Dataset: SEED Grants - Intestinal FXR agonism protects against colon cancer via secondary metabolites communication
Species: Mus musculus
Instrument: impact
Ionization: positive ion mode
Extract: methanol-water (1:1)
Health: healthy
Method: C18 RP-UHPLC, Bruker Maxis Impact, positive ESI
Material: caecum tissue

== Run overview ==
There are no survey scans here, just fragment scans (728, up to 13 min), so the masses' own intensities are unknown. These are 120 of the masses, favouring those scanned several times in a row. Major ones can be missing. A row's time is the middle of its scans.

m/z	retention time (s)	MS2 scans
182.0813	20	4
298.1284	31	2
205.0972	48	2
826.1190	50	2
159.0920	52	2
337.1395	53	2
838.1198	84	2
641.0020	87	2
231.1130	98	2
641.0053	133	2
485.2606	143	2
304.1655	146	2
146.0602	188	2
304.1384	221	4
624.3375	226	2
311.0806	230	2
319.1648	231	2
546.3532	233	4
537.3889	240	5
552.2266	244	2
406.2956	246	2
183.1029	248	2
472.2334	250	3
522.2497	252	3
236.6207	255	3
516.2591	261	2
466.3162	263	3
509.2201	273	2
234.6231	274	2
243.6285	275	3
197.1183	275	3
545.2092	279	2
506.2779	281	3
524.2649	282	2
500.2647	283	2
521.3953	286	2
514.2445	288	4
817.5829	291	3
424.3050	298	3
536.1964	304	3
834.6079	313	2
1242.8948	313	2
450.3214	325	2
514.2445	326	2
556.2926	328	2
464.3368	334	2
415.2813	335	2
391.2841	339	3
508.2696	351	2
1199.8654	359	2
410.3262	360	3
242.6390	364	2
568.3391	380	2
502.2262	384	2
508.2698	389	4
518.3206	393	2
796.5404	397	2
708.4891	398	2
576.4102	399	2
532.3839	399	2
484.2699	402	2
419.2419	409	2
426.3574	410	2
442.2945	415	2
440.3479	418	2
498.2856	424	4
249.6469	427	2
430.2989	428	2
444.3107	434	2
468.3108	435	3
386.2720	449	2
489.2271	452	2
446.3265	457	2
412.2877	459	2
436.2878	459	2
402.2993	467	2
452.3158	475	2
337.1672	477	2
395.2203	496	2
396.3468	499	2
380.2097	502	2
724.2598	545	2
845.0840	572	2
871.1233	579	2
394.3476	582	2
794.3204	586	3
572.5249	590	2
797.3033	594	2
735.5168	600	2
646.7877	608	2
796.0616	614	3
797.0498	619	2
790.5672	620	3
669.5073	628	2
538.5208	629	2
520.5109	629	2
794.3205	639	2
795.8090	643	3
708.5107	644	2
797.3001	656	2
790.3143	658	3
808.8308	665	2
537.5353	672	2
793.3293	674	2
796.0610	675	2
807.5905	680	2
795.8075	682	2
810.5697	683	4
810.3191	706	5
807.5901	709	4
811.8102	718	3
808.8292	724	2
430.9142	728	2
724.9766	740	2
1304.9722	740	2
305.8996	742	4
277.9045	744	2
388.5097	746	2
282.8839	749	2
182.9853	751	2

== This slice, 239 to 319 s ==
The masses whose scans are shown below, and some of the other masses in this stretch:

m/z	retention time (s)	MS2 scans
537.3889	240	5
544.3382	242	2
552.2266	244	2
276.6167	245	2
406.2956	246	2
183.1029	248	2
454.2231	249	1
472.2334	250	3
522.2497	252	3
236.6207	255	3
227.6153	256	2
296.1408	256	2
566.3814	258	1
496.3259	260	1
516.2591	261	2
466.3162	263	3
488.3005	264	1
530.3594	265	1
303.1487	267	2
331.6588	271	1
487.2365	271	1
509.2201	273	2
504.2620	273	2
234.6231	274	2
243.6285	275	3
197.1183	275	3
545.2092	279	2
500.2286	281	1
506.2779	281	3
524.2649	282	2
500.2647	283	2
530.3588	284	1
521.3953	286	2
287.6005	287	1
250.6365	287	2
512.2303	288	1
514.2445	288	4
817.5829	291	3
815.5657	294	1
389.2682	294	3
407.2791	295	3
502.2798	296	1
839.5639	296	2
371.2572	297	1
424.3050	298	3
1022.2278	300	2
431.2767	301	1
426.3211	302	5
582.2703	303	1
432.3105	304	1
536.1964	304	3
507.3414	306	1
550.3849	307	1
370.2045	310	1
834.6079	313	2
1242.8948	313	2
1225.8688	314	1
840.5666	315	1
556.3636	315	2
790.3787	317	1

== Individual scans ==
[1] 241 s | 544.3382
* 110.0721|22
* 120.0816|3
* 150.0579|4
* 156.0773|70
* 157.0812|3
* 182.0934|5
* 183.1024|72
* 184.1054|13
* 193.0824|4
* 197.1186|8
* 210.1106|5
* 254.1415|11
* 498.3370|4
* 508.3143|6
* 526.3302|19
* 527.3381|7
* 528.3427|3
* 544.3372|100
Ion C30H46N3O6+, likely [M+H]+ of C30H45N3O6; structure open.
Peak assignments:
- 110.0721: C5H8N3+
- 120.0816: C8H10N+
- 156.0773: C6H10N3O2+
- 183.1024: C10H15O3+
- 193.0824: C6H13N2O5+
- 254.1415: C16H18N2O+•
- 544.3372: C30H46N3O6+ precursor
Candidates for C30H45N3O6 [M+H]+, with the chance of each:
- CC(CCC(=O)NC(Cc1cnc[nH]1)C(=O)O)C1CCC2C3C(=O)C(O)C4CC(O)CCC4(C)C3CCC12C (in silico) 0.08
- CC(CCC(=O)NC(Cc1cnc[nH]1)C(=O)O)C1CCC2C3C(O)CC4CC(O)CCC4(C)C3CC(=O)C12C (in silico) 0.07
- something else 0.85

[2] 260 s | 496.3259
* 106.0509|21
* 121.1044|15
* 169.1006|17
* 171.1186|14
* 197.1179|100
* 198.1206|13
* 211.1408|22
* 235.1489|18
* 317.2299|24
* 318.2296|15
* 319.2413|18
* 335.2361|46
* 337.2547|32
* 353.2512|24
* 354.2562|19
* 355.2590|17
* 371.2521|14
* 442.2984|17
The ion is C27H46NO7+. Likely class: Steroids and steroid derivatives.
Peak assignments:
- 106.0509: C3H8NO3+
- 169.1006: C13H13+
- 197.1179: C11H17O3+
- 235.1489: C18H19+
- 319.2413: C24H31+
- 335.2361: C24H31O+
- 354.2562: C24H34O2+•

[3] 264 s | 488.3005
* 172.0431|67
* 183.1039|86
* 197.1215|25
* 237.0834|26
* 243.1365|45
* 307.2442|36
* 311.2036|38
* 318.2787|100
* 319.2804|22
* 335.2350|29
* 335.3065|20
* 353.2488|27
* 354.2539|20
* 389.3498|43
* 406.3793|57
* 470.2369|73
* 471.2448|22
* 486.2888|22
No annotation.

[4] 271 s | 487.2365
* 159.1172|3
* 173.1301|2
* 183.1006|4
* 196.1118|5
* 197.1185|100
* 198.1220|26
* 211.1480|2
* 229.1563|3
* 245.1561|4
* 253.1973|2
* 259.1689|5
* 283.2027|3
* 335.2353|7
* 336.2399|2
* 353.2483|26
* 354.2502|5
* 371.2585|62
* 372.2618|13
Tentative composition C24H39O8S+. A better scan would help confirm this.

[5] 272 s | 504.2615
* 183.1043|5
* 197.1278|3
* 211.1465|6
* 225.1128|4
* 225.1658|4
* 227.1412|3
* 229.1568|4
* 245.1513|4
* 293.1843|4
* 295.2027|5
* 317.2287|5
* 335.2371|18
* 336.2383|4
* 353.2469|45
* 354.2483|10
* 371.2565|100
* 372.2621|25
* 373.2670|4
Ion C24H42NO8S+, likely [M+NH4]+ of C24H38O8S; structure open. Some main peaks are unassigned, so the spectrum may be mixed.

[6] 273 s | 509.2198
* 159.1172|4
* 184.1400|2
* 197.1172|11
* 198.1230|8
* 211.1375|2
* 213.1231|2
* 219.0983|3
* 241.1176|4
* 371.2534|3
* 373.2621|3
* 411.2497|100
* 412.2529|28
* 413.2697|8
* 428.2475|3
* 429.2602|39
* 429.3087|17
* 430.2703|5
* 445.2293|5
Ion C24H38NaO8S+, likely [M+Na]+ of C24H38O8S; structure open. A better scan would help confirm this.
Peak assignments:
- 197.1172: C11H17O3+
- 411.2497: C24H36NaO4+ (H2O4S lost)
- 429.2602: C24H38NaO5+ (SO3 lost)

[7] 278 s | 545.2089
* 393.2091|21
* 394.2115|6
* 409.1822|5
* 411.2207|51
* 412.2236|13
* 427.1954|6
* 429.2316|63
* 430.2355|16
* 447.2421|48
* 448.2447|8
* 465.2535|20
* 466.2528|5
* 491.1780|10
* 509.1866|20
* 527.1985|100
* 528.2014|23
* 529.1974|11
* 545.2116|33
Precursor loses H2O to 527.1985, 3 H2O to 491.1780, SO3 to 465.2535.

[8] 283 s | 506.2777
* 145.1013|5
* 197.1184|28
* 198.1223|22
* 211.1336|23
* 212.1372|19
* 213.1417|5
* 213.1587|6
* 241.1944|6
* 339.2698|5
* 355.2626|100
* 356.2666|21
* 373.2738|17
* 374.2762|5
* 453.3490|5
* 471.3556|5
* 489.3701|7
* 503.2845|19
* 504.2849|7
The ion is C24H44NO8S+. A better scan would help confirm this.

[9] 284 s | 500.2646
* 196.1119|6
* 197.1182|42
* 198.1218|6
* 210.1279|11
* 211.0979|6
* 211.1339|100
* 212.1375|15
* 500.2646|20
Tentative composition C31H35N2O4+. The selected precursor is its M+1 isotope peak.

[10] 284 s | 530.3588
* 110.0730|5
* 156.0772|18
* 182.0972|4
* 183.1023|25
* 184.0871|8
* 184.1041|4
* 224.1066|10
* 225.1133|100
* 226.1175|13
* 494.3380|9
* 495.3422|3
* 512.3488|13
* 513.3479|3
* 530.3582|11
The ion is C30H48N3O5+.

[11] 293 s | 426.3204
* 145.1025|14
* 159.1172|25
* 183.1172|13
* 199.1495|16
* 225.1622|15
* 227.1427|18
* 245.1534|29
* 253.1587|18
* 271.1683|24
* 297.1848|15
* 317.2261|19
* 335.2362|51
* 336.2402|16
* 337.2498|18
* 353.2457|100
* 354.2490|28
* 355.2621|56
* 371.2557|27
The ion is C24H44NO5+. A better scan would help confirm this. Some main peaks are unassigned, so the spectrum may be mixed.

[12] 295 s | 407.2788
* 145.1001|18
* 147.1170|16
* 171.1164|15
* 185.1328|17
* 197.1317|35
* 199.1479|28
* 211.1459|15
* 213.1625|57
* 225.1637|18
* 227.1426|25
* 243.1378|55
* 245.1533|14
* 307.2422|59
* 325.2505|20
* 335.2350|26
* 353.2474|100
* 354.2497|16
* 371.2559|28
The ion is C24H39O5+. Likely class: Steroids and steroid derivatives. A better scan would help confirm this.
Peak assignments:
- 147.1170: C11H15+
- 171.1164: C13H15+
- 185.1328: C14H17+
- 197.1317: C15H17+
- 199.1479: C15H19+
- 245.1533: C16H21O2+
- 307.2422: C23H31+
- 353.2474: C24H33O2+ (3 H2O lost)

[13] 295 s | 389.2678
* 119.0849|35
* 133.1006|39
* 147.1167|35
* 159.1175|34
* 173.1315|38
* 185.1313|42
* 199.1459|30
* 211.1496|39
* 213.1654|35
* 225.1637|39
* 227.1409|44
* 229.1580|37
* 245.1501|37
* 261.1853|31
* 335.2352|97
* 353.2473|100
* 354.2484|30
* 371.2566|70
The ion is C24H37O4+.

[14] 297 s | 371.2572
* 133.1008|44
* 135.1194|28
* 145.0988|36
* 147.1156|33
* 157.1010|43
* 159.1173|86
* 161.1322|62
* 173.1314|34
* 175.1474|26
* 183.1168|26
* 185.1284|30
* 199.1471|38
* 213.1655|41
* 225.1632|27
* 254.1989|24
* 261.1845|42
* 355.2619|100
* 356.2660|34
The ion is C24H35O3+.

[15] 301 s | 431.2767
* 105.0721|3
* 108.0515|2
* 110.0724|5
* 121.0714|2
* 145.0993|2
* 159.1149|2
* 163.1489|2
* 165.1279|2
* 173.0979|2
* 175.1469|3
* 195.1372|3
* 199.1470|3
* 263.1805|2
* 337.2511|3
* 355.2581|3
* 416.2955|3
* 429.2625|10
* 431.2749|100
Tentative composition C24H40NaO5+.

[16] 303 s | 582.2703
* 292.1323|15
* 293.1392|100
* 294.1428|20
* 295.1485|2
Ranked ion formulas (unconfirmed): C27H45NNaO9S+, score 0.55. If right, neutral C27H45NO9S, [M+Na]+. If C27H45NNaO9S+: peaks explained: 293.1392 C16H21O5+, 292.1323 C19H18NO2+.

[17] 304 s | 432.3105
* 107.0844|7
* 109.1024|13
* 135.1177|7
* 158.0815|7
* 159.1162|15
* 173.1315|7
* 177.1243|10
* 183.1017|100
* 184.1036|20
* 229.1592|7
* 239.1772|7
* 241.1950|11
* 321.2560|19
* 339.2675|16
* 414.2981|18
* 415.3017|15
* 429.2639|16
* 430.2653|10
The ion is C26H42NO4+.
Peak assignments:
- 135.1177: C10H15+
- 158.0815: C7H12NO3+
- 159.1162: C12H15+
- 183.1017: C10H15O3+
- 229.1592: C16H21O+
- 241.1950: C18H25+
- 339.2675: C24H35O+ (C2H7NO3 lost)

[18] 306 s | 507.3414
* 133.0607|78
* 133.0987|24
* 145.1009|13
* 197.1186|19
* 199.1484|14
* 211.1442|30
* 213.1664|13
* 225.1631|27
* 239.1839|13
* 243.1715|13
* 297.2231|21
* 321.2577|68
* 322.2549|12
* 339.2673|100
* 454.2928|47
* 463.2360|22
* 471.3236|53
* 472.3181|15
Likely Asn-DCA, CC(CCC(=O)NC(CC(N)=O)C(=O)O)C1CCC2C3CCC4CC(O)CCC4(C)C3CC(O)C12C or a close isomer (C28H46N2O6, [M+H]+). Likely class: Steroids and steroid derivatives.
Peak assignments:
- 133.0607: C4H9N2O3+
- 145.1009: C11H13+
- 199.1484: C15H19+
- 211.1442: C11H19N2O2+
- 225.1631: C17H21+
- 339.2673: C24H35O+
- 471.3236: C28H43N2O4+ (2 H2O lost)
Candidates for C28H46N2O6 [M+H]+, with the chance of each:
- Asn-DCA, CC(CCC(=O)NC(CC(N)=O)C(=O)O)C1CCC2C3CCC4CC(O)CCC4(C)C3CC(O)C12C 0.15
- Asn-UDCA, CC(CCC(=O)NC(CC(N)=O)C(=O)O)C1CCC2C3C(O)CC4CC(O)CCC4(C)C3CCC12C 0.05
- something else 0.80

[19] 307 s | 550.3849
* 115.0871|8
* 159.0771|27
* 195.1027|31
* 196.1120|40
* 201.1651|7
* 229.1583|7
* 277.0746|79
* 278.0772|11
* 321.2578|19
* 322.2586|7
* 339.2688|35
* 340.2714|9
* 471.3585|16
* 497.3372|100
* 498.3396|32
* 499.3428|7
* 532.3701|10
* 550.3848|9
Likely Citrulline-DCA, CC(CCC(=O)NC(CCCNC(N)=O)C(=O)O)C1CCC2C3CCC4CC(O)CCC4(C)C3CC(O)C12C or a close isomer (C30H51N3O6, [M+H]+). Likely class: Steroids and steroid derivatives.
Peak assignments:
- 115.0871: C5H11N2O+
- 159.0771: C6H11N2O3+
- 196.1120: C14H14N+
- 229.1583: C16H21O+
- 339.2688: C24H35O+
- 471.3585: C29H47N2O3+ (CH5NO3 lost)
- 497.3372: C30H45N2O4+ (2 H2O + NH3 lost)
- 550.3848: C30H52N3O6+ precursor

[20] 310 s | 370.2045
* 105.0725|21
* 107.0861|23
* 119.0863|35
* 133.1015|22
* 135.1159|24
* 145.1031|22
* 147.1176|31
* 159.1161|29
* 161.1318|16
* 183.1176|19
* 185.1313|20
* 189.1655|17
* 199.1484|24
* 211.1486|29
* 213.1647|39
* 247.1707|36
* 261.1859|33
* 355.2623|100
Low-mass fragments fit 133.1015 C10H13+, 119.0863 C9H11+, 107.0861 C8H11+.

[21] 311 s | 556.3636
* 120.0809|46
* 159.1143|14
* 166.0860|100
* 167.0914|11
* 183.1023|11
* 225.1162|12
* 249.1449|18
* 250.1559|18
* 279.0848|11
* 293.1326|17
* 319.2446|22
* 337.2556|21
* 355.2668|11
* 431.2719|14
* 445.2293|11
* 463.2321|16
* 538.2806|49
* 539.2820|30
Likely Phe-CA, CC(CCC(=O)NC(Cc1ccccc1)C(=O)O)C1CCC2C3C(O)CC4CC(O)CCC4(C)C3CC(O)C12C or a close isomer (C33H49NO6, [M+H]+).

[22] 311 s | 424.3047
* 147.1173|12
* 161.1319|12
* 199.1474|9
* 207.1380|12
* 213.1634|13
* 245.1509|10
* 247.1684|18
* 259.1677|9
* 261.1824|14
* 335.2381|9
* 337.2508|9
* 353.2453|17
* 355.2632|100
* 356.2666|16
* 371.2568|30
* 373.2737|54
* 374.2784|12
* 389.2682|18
Tentative composition C24H42NO5+.

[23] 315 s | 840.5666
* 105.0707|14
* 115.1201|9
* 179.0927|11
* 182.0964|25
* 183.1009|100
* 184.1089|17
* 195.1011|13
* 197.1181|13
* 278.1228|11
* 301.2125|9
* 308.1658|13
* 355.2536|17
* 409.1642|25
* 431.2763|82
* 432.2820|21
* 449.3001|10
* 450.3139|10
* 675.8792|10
Tentative composition C48H80NaO10+. The selected precursor is its M+1 isotope peak.

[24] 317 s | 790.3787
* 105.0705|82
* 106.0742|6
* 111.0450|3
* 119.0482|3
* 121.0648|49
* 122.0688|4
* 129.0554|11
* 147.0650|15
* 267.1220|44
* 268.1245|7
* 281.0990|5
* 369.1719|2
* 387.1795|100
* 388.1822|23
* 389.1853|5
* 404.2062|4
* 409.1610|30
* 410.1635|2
Tentative composition C44H56NO12+. This ion alone may not settle the call.
Peak assignments:
- 105.0705: C8H9+
- 121.0648: C8H9O+
- 129.0554: C6H9O3+
- 147.0650: C6H11O4+
- 267.1220: C14H19O5+
- 387.1795: C22H27O6+
- 404.2062: C22H30NO6+

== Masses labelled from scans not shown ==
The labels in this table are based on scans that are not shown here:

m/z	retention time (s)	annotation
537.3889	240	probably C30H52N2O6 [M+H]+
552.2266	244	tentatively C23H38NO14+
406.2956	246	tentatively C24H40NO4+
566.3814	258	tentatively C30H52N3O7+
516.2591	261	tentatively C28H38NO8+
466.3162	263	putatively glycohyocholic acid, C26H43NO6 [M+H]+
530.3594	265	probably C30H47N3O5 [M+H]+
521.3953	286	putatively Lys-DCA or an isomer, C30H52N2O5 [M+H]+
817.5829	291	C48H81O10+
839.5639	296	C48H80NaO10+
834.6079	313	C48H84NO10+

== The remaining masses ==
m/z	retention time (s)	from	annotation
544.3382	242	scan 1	probably C30H45N3O6 [M+H]+
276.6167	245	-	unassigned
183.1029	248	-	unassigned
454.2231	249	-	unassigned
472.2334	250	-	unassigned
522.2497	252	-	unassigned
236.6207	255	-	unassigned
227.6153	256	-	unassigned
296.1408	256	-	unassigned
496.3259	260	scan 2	C27H46NO7+
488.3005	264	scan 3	unassigned
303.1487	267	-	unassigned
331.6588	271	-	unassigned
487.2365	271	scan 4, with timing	probably [M+H]+ of the molecule that gives 504.2620 (C24H38O8S)
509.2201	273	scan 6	probably C24H38O8S [M+Na]+
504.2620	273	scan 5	probably C24H38O8S [M+NH4]+ (the spectrum may be mixed)
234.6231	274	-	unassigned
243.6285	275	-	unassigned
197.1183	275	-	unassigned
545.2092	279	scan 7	unassigned
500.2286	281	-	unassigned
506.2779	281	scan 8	probably C24H44NO8S+
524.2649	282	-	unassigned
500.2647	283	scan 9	perhaps an isotope peak of C31H35N2O4+
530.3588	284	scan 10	probably C30H48N3O5+
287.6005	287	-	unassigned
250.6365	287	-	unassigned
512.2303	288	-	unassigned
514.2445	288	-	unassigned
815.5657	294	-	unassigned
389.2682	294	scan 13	probably C24H37O4+
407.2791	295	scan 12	probably C24H39O5+
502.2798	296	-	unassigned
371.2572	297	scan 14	probably C24H35O3+
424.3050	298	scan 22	tentatively C24H42NO5+
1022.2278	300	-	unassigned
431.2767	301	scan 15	tentatively C24H40NaO5+
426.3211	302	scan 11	probably C24H44NO5+ (the spectrum may be mixed)
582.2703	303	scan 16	unassigned
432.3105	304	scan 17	C26H42NO4+
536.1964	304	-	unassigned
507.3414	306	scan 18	likely Asn-DCA or an isomer, C28H46N2O6 [M+H]+
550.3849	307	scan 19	likely Citrulline-DCA or an isomer, C30H51N3O6 [M+H]+
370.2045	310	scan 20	unassigned
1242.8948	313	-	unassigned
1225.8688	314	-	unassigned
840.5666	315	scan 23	perhaps an isotope peak of C48H80NaO10+
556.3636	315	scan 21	likely Phe-CA or an isomer, C33H49NO6 [M+H]+
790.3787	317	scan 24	tentatively C44H56NO12+

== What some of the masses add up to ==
- At 273 s, 2 masses probably come from one molecule, C24H38O8S: 504.2620 [M+NH4]+ and 487.2365 [M+H]+.